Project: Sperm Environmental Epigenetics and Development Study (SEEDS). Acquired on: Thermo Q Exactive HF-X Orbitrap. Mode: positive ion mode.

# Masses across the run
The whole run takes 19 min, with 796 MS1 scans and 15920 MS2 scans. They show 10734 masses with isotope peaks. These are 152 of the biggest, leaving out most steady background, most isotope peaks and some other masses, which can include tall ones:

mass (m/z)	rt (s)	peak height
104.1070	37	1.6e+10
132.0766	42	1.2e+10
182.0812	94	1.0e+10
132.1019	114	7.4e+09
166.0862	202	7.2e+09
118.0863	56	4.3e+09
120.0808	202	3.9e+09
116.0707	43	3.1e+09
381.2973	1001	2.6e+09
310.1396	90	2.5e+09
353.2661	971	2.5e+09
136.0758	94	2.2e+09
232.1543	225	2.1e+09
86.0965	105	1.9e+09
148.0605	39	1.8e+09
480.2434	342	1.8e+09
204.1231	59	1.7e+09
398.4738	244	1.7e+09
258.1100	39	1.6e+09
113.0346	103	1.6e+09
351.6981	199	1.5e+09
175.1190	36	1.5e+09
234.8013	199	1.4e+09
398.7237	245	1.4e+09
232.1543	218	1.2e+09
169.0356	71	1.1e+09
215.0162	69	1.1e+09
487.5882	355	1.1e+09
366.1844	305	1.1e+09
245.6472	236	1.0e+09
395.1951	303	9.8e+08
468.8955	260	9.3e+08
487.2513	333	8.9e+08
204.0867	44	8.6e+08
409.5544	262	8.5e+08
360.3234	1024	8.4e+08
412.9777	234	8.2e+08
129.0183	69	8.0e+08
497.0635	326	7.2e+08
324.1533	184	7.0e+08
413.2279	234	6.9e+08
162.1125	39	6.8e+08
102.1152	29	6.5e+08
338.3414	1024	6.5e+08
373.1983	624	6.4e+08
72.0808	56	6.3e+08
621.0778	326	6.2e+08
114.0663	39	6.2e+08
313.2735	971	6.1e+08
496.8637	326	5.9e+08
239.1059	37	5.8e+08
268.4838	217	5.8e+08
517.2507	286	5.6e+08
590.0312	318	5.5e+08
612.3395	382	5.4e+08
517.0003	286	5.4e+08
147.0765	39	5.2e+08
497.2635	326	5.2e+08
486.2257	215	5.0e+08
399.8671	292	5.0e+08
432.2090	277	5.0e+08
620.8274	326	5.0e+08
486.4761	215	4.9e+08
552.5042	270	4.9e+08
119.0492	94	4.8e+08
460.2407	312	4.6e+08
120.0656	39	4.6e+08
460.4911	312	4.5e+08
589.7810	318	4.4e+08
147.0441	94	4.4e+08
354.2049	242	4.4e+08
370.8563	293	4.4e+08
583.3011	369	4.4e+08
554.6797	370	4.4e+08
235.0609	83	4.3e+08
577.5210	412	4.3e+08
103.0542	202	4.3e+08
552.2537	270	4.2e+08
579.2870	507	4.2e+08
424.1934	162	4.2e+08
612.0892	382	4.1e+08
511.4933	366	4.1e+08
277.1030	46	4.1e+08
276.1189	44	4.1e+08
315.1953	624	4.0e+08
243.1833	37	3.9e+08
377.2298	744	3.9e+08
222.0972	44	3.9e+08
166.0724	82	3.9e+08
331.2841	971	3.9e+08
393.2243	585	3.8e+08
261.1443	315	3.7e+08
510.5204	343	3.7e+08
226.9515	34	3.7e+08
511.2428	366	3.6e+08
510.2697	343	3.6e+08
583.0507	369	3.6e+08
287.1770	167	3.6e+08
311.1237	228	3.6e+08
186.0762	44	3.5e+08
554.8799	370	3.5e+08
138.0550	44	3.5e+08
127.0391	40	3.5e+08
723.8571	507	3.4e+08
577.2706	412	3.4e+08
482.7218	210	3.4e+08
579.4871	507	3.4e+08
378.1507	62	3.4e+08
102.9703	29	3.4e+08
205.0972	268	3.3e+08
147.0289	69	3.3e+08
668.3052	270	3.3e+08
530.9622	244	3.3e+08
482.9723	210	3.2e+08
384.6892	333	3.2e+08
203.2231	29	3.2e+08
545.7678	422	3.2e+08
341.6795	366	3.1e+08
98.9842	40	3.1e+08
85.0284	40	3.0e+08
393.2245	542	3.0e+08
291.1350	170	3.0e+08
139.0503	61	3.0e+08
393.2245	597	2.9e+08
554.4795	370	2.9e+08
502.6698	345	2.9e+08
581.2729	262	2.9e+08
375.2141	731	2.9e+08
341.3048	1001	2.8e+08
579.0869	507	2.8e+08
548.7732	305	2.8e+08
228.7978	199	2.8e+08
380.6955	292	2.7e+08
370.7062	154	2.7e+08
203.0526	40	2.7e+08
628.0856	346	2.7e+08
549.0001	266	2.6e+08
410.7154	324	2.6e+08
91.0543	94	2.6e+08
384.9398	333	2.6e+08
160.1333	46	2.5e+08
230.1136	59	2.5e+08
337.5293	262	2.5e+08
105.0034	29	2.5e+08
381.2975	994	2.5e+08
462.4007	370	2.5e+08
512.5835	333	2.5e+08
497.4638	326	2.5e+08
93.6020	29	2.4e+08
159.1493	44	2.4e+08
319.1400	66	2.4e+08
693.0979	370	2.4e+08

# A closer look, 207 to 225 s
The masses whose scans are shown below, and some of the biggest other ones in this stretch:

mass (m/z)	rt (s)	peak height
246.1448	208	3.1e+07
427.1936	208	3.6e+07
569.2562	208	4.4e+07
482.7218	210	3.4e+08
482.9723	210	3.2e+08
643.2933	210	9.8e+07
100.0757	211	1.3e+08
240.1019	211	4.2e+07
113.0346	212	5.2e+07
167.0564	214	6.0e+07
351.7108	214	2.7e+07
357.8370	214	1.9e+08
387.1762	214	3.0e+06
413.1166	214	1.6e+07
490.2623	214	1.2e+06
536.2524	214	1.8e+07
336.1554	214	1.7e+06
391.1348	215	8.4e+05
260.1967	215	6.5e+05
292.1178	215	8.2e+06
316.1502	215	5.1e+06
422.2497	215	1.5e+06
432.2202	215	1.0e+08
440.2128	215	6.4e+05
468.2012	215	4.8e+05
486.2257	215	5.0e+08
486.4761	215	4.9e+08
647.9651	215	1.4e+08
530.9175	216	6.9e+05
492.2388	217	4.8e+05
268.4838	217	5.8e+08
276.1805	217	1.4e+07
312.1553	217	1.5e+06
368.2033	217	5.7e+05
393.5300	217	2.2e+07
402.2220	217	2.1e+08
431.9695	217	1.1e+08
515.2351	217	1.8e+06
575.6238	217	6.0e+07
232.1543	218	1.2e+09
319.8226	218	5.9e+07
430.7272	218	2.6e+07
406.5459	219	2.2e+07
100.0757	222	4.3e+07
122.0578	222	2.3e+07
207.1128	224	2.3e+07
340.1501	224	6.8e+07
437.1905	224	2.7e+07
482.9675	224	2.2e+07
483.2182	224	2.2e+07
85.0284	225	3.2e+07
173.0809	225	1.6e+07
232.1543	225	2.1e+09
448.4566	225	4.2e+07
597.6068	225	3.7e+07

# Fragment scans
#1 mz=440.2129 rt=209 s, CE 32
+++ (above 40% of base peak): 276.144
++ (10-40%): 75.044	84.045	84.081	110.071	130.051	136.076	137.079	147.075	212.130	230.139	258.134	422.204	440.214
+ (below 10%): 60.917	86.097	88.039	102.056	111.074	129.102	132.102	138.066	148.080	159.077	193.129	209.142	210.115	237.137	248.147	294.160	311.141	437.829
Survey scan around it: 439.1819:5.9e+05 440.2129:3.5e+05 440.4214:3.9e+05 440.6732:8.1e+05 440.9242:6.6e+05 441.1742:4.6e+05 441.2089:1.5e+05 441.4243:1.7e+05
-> Ion formula probably C18H34NO11+. (p = 0.83) The spectrum may be mixed.
Peaks:
75.044 C3H7O2+
84.045 C4H6NO+
84.081 C5H10N+
86.097 C5H12N+
88.039 C3H6NO2+
130.051 C5H8NO3+
132.102 C6H14NO2+
136.076 C8H10NO+
230.139 C11H20NO4+
258.134 C12H20NO5+
276.144 C12H22NO6+
422.204 C18H32NO10+ (H2O lost)
440.214 C18H34NO11+ (precursor)

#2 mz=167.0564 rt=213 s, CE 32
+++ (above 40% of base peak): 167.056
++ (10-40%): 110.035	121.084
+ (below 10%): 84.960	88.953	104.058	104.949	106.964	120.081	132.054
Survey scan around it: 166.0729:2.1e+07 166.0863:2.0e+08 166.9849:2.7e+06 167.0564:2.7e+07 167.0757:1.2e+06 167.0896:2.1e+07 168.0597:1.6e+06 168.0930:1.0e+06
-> The ion is C6H7N4O2+. The spectrum may be mixed.

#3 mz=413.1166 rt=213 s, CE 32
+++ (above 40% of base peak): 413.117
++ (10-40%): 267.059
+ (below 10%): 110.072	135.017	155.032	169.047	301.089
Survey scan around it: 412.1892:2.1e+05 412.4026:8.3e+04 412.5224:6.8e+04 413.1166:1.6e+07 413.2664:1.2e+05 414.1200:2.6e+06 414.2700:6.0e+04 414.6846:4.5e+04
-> Likely formula C15H22N2O10 ([M+Na]+, ion C15H22N2NaO10+). (p = 0.99). Likely class: Pyrimidine nucleosides.
Peaks:
135.017 C4H4N2NaO2+
155.032 C5H8NaO4+
267.059 C9H12N2NaO6+
301.089 C11H18NaO8+
413.117 C15H22N2NaO10+ (precursor)

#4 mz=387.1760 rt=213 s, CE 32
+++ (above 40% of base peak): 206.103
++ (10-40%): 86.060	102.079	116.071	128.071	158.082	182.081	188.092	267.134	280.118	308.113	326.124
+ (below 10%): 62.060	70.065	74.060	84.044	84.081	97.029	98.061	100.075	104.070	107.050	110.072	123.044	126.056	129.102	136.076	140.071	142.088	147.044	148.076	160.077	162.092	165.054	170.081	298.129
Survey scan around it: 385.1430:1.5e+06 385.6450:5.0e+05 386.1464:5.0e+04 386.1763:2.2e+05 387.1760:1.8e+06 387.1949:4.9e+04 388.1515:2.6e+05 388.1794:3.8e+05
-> Ranked ion formulas (unconfirmed): C17H27N2O8+ 0.77. The first would be C17H26N2O8 as [M+H]+. Under C17H27N2O8+: assigned ions: 326.124 C15H20NO7+, 308.113 C15H18NO6+, 298.129 C14H20NO6+, 280.118 C14H18NO5+, 267.134 C13H19N2O4+, 206.103 C8H16NO5+, 188.092 C8H14NO4+, 182.081 C9H12NO3+, 170.081 C8H12NO3+, 165.054 C9H9O3+, 162.092 C10H12NO+, 158.082 C7H12NO3+, 140.071 C7H10NO2+, 136.076 C8H10NO+, 128.071 C6H10NO2+, 126.056 C6H8NO2+, 116.071 C5H10NO2+, 98.061 C5H8NO+, 97.029 C5H5O2+, 86.060 C4H8NO+, 62.060 C2H8NO+.

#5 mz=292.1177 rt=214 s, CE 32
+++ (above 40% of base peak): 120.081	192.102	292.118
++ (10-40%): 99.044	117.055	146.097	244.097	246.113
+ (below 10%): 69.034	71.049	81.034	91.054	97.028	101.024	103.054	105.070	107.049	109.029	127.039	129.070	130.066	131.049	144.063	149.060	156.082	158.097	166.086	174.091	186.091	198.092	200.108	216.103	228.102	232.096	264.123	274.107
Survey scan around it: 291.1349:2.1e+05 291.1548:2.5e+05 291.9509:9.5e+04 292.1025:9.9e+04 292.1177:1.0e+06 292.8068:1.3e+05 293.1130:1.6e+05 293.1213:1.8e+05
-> The ion is C15H18NO5+. (p = 0.98).
Peaks:
91.054 C7H7+
97.028 C5H5O2+
99.044 C5H7O2+
101.024 C4H5O3+
103.054 C8H7+
105.070 C8H9+
107.049 C7H7O+
117.055 C5H9O3+
120.081 C8H10N+
131.049 C9H7O+
146.097 C10H12N+
156.082 C11H10N+
158.097 C11H12N+
166.086 C9H12NO2+
186.091 C12H12NO+
192.102 C11H14NO2+
198.092 C13H12NO+ (C2H6O4 lost)
228.102 C14H14NO2+ (CH2O2 + H2O lost)
244.097 C14H14NO3+ (CH4O2 lost)
246.113 C14H16NO3+ (CH2O2 lost)
264.123 C14H18NO4+ (CO lost)
274.107 C15H16NO4+ (H2O lost)
292.118 C15H18NO5+ (precursor)

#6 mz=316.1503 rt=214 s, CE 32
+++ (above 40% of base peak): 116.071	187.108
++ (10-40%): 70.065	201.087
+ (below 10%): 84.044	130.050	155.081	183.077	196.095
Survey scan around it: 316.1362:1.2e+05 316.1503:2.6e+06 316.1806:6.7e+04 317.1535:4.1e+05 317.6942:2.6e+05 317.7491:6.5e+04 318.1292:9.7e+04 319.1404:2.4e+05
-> Likely formula C13H21N3O6 ([M+H]+, ion C13H22N3O6+). (p = 1.00). Likely class: Carboxylic acids and derivatives.
Possible structures for C13H21N3O6 [M+H]+ (probability):
CC(NC(=O)CCC(N)C(=O)O)C(=O)N1CCCC1C(=O)O (in silico) (0.21)
Glu-Ala-Pro, CC(NC(=O)C(N)CCC(=O)O)C(=O)N1CCCC1C(=O)O (0.06)
something else (0.73)
Peaks:
70.065 C4H8N+
84.044 C4H6NO+
116.071 C5H10NO2+
130.050 C5H8NO3+
187.108 C8H15N2O3+
201.087 C8H13N2O4+

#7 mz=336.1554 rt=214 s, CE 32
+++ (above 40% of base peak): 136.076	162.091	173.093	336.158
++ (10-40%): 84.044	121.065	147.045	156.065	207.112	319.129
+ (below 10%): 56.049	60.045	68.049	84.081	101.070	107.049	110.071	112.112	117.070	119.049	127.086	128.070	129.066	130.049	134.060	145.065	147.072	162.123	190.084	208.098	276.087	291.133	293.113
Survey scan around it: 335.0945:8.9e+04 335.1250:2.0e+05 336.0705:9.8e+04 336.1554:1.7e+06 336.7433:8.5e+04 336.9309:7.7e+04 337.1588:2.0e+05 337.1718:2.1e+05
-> The ion is C16H22N3O5+. (p = 0.99).
Peaks:
84.044 C4H6NO+
84.081 C5H10N+
107.049 C7H7O+
110.071 C5H8N3+
121.065 C8H9O+
130.049 C5H8NO3+
134.060 C8H8NO+
136.076 C8H10NO+
145.065 C10H9O+
147.045 C9H7O2+
156.065 C7H10NO3+
162.091 C10H12NO+
173.093 C7H13N2O3+
276.087 C14H14NO5+ (C2H8N2 lost)
319.129 C16H19N2O5+ (NH3 lost)
336.158 C16H22N3O5+ (precursor)

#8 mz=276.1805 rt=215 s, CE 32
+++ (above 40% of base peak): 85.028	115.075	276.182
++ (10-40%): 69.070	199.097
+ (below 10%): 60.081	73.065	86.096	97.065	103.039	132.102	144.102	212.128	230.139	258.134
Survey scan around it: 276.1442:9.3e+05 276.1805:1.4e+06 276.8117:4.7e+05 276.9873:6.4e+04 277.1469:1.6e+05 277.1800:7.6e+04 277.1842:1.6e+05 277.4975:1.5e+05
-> Likely formula C13H25NO5 ([M+H]+, ion C13H26NO5+). (p = 0.91) The spectrum may be mixed.
Peaks:
60.081 C3H10N+
69.070 C5H9+
85.028 C4H5O2+
86.096 C5H12N+
97.065 C6H9O+
115.075 C6H11O2+
144.102 C7H14NO2+
199.097 C10H15O4+
230.139 C11H20NO4+ (C2H6O lost)
276.182 C13H26NO5+ (precursor)

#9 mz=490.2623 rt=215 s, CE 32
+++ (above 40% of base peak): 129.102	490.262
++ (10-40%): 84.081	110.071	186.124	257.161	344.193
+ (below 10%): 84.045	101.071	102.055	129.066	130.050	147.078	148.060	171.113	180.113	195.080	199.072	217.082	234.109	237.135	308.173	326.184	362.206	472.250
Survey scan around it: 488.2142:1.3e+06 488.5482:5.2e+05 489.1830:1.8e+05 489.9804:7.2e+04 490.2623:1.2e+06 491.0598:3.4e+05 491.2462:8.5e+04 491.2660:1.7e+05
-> Likely formula C19H35N7O8 ([M+H]+, ion C19H36N7O8+). (p = 0.99). Likely class: Polypeptides.
Peaks:
84.045 C4H6NO+
84.081 C5H10N+
110.071 C5H8N3+
129.102 C6H13N2O+
130.050 C5H8NO3+
186.124 C8H16N3O2+
257.161 C11H21N4O3+
344.193 C14H26N5O5+
490.262 C19H36N7O8+ (precursor)

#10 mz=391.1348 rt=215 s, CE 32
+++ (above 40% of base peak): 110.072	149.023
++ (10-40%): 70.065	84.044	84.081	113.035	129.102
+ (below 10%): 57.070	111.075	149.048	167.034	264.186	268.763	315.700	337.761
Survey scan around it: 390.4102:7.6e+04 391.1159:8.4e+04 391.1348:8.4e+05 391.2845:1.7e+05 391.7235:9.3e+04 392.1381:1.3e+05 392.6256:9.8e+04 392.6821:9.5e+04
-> Likely formula C15H22N2O10 ([M+H]+, ion C15H23N2O10+). This scan alone may not settle the call. (p = 0.90).
Peaks:
57.070 C4H9+
70.065 C4H8N+
84.044 C4H6NO+
84.081 C5H10N+
113.035 C4H5N2O2+
129.102 C6H13N2O+
149.023 C8H5O3+
167.034 C8H7O4+

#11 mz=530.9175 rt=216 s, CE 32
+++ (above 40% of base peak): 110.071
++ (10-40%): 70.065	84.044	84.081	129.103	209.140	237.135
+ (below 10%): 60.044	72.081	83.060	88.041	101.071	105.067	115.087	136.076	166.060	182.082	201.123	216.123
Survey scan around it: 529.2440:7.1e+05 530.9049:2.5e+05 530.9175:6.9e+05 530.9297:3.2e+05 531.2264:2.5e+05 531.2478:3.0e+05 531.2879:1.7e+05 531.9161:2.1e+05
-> Fragments with one fitting formula: 136.076 C8H10NO+, 129.103 C6H13N2O+, 115.087 C5H11N2O+, 110.071 C5H8N3+, 101.071 C4H9N2O+, 84.081 C5H10N+, 84.044 C4H6NO+, 83.060 C4H7N2+, 72.081 C4H10N+, 70.065 C4H8N+, 60.044 C2H6NO+. Often a marker: 110.071 (histidine immonium), 84.081 (lysine or pipecolate immonium), 84.044 (glutamate or glutamine fragment); isomers are possible. The spectrum may be mixed.

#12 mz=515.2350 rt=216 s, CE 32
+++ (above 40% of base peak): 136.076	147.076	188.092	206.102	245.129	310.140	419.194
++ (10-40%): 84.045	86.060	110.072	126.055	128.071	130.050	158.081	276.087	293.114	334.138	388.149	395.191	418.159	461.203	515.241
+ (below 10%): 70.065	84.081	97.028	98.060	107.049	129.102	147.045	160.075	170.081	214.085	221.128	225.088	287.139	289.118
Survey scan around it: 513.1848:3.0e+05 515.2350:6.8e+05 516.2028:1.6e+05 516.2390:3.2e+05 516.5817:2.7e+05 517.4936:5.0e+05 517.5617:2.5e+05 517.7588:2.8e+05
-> Precursor loses 3 H2O to 461.203. Fragments with one fitting formula: 158.081 C7H12NO3+, 147.076 C5H11N2O3+, 136.076 C8H10NO+, 130.050 C5H8NO3+, 129.102 C6H13N2O+, 128.071 C6H10NO2+, 126.055 C6H8NO2+, 107.049 C7H7O+, 98.060 C5H8NO+, 97.028 C5H5O2+, 86.060 C4H8NO+, 84.081 C5H10N+, 84.045 C4H6NO+, 70.065 C4H8N+. Often a marker: 136.076 (tyrosine immonium), 84.045 (glutamate or glutamine fragment); isomers are possible. Ranked ion formulas (unconfirmed): C22H35N4O10+ 0.31.

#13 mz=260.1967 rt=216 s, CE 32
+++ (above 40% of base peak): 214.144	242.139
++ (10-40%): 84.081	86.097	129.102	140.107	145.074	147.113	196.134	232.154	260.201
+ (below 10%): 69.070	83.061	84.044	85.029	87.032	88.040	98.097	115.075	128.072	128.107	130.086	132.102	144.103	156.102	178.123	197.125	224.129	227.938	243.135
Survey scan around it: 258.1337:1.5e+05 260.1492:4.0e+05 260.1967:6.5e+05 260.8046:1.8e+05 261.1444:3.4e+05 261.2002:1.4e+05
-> [M+H]+ of C12H25N3O3; a weak lead is H-Lys-Leu-OH, CC(C)CC(NC(=O)C(N)CCCCN)C(=O)O or something close to it. This scan alone may not settle the call. (p = 0.53).
Peaks:
69.070 C5H9+
84.044 C4H6NO+
84.081 C5H10N+
86.097 C5H12N+
98.097 C6H12N+
129.102 C6H13N2O+
130.086 C6H12NO2+
132.102 C6H14NO2+
140.107 C8H14NO+
147.113 C6H15N2O2+
156.102 C8H14NO2+
178.123 C11H16NO+
196.134 C11H18NO2+
214.144 C11H20NO3+ (CH6N2 lost)

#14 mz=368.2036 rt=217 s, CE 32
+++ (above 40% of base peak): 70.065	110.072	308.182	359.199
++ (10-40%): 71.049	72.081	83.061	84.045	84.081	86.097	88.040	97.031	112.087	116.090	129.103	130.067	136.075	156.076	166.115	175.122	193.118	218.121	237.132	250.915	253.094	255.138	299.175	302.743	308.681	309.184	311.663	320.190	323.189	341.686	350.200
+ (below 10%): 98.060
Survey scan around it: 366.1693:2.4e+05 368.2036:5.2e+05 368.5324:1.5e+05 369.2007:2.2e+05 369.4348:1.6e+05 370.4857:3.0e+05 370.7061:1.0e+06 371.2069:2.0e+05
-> Precursor loses C2H4O2 to 308.182. Fragments with one fitting formula: 112.087 C5H10N3+, 110.072 C5H8N3+, 88.040 C3H6NO2+, 86.097 C5H12N+, 84.081 C5H10N+, 84.045 C4H6NO+, 83.061 C4H7N2+, 72.081 C4H10N+, 71.049 C4H7O+, 70.065 C4H8N+. Often a marker: 110.072 (histidine immonium), 86.097 (leucine or isoleucine immonium), 84.081 (lysine or pipecolate immonium); isomers are possible.

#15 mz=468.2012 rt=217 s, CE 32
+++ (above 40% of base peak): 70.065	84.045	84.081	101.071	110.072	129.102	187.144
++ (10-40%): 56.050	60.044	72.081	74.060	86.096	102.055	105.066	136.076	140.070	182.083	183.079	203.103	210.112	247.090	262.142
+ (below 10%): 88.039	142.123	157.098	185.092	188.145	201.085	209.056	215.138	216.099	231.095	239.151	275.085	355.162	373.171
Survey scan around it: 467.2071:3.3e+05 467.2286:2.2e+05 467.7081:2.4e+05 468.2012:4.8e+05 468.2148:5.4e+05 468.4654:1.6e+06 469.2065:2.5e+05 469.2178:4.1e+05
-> Fragments with one fitting formula: 157.098 C7H13N2O2+, 142.123 C8H16NO+, 140.070 C7H10NO2+, 136.076 C8H10NO+, 129.102 C6H13N2O+, 110.072 C5H8N3+, 105.066 C3H9N2O2+, 102.055 C4H8NO2+, 101.071 C4H9N2O+, 88.039 C3H6NO2+, 86.096 C5H12N+, 84.081 C5H10N+, 84.045 C4H6NO+, 74.060 C3H8NO+, 72.081 C4H10N+, 70.065 C4H8N+, 60.044 C2H6NO+, 56.050 C3H6N+. Often a marker: 136.076 (tyrosine immonium), 110.072 (histidine immonium), 86.096 (leucine or isoleucine immonium); isomers are possible. The spectrum may be mixed.

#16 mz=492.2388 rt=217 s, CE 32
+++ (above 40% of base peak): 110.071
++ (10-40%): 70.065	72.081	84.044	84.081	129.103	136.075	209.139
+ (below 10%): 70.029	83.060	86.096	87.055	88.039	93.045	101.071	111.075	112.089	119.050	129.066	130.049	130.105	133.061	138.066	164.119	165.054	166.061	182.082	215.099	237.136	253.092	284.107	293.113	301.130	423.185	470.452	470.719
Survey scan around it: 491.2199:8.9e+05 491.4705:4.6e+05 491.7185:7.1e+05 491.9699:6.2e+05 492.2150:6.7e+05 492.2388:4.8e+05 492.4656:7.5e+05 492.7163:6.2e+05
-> Fragments with one fitting formula: 129.103 C6H13N2O+, 110.071 C5H8N3+, 101.071 C4H9N2O+, 88.039 C3H6NO2+, 87.055 C3H7N2O+, 86.096 C5H12N+, 84.081 C5H10N+, 84.044 C4H6NO+, 83.060 C4H7N2+, 72.081 C4H10N+, 70.065 C4H8N+. Often a marker: 110.071 (histidine immonium), 84.044 (glutamate or glutamine fragment); isomers are possible. The spectrum may be mixed.

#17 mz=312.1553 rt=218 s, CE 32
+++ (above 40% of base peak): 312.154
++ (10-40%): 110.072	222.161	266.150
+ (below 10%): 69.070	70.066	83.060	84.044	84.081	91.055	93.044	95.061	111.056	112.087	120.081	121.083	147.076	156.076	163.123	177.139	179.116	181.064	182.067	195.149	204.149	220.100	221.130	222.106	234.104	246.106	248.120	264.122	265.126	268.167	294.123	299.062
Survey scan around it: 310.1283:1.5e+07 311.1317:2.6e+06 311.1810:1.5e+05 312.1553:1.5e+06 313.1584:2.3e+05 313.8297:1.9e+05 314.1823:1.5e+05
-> Likely formula C14H21N3O5 ([M+H]+, ion C14H22N3O5+). (p = 0.89).
Possible structures for C14H21N3O5 [M+H]+ (probability):
O=C(O)CCCCCCC(=O)NC(Cc1cnc[nH]1)C(=O)O (in silico) (0.11)
something else (0.89)
Peaks:
69.070 C5H9+
70.066 C4H8N+
83.060 C4H7N2+
84.044 C4H6NO+
84.081 C5H10N+
91.055 C7H7+
93.044 C5H5N2+
95.061 C5H7N2+
110.072 C5H8N3+
111.056 C5H7N2O+
112.087 C5H10N3+
120.081 C8H10N+
147.076 C5H11N2O3+
156.076 C6H10N3O2+
163.123 C10H15N2+
177.139 C11H17N2+
181.064 C13H9O+
195.149 C11H19N2O+
221.130 C12H17N2O2+ (C2H5NO3 lost)
222.161 C12H20N3O+ (C2H2O4 lost)
266.150 C13H20N3O3+ (CH2O2 lost)
312.154 C14H22N3O5+ (precursor)

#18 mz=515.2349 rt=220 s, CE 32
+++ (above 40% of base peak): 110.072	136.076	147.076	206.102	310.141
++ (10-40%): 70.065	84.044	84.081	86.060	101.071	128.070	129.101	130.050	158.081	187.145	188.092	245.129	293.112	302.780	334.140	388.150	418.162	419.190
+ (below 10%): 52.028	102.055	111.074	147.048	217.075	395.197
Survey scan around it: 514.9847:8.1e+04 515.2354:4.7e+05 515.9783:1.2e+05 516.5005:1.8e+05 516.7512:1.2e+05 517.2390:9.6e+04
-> Fragments with one fitting formula: 147.076 C5H11N2O3+, 136.076 C8H10NO+, 130.050 C5H8NO3+, 128.070 C6H10NO2+, 102.055 C4H8NO2+, 101.071 C4H9N2O+, 86.060 C4H8NO+, 84.081 C5H10N+, 84.044 C4H6NO+, 70.065 C4H8N+. Often a marker: 136.076 (tyrosine immonium), 84.081 (lysine or pipecolate immonium), 84.044 (glutamate or glutamine fragment); isomers are possible.

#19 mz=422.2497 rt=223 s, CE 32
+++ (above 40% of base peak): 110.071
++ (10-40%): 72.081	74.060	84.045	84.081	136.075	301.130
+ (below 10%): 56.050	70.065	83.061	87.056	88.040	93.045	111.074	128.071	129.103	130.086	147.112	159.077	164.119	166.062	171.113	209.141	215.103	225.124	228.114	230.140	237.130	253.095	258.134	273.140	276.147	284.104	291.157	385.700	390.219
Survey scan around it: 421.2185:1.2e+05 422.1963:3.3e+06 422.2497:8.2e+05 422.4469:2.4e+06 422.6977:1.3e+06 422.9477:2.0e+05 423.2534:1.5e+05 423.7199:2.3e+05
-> Likely formula C18H35N3O8 ([M+H]+, ion C18H36N3O8+). This scan alone may not settle the call. (p = 0.90) The spectrum may be mixed.
Peaks:
56.050 C3H6N+
70.065 C4H8N+
72.081 C4H10N+
74.060 C3H8NO+
84.045 C4H6NO+
84.081 C5H10N+
87.056 C3H7N2O+
88.040 C3H6NO2+
110.071 C5H8N3+
128.071 C6H10NO2+
129.103 C6H13N2O+
130.086 C6H12NO2+
136.075 C8H10NO+
147.112 C6H15N2O2+
166.062 C7H8N3O2+
215.103 C9H15N2O4+
225.124 C11H17N2O3+
228.114 C13H14N3O+

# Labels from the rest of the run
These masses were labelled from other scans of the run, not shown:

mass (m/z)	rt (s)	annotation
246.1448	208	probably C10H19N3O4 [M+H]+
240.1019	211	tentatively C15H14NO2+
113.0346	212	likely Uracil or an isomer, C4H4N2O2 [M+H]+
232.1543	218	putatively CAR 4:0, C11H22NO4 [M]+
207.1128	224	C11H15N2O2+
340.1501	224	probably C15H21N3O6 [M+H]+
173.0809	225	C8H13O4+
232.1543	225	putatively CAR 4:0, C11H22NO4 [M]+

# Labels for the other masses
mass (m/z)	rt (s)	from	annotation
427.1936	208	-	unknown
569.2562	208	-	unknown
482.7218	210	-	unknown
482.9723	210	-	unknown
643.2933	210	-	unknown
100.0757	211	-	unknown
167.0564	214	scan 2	probably C6H7N4O2+ (the spectrum may be mixed)
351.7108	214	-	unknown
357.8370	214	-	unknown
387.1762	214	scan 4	unknown
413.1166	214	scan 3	probably C15H22N2O10 [M+Na]+
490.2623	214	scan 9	probably C19H35N7O8 [M+H]+
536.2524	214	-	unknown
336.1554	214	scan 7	C16H22N3O5+
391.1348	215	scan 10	probably C15H22N2O10 [M+H]+
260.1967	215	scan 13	tentatively H-Lys-Leu-OH or an isomer, C12H25N3O3 [M+H]+
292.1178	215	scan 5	C15H18NO5+
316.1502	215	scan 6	probably C13H21N3O6 [M+H]+
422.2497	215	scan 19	probably C18H35N3O8 [M+H]+ (the spectrum may be mixed)
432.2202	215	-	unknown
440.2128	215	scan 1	tentatively C18H34NO11+ (the spectrum may be mixed)
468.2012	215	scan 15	unknown
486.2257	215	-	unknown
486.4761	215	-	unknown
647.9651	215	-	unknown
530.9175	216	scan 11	unknown
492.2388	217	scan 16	unknown
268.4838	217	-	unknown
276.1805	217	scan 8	probably C13H25NO5 [M+H]+ (the spectrum may be mixed)
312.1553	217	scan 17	probably C14H21N3O5 [M+H]+
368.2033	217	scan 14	unknown
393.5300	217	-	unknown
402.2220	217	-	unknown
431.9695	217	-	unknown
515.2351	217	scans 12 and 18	unknown
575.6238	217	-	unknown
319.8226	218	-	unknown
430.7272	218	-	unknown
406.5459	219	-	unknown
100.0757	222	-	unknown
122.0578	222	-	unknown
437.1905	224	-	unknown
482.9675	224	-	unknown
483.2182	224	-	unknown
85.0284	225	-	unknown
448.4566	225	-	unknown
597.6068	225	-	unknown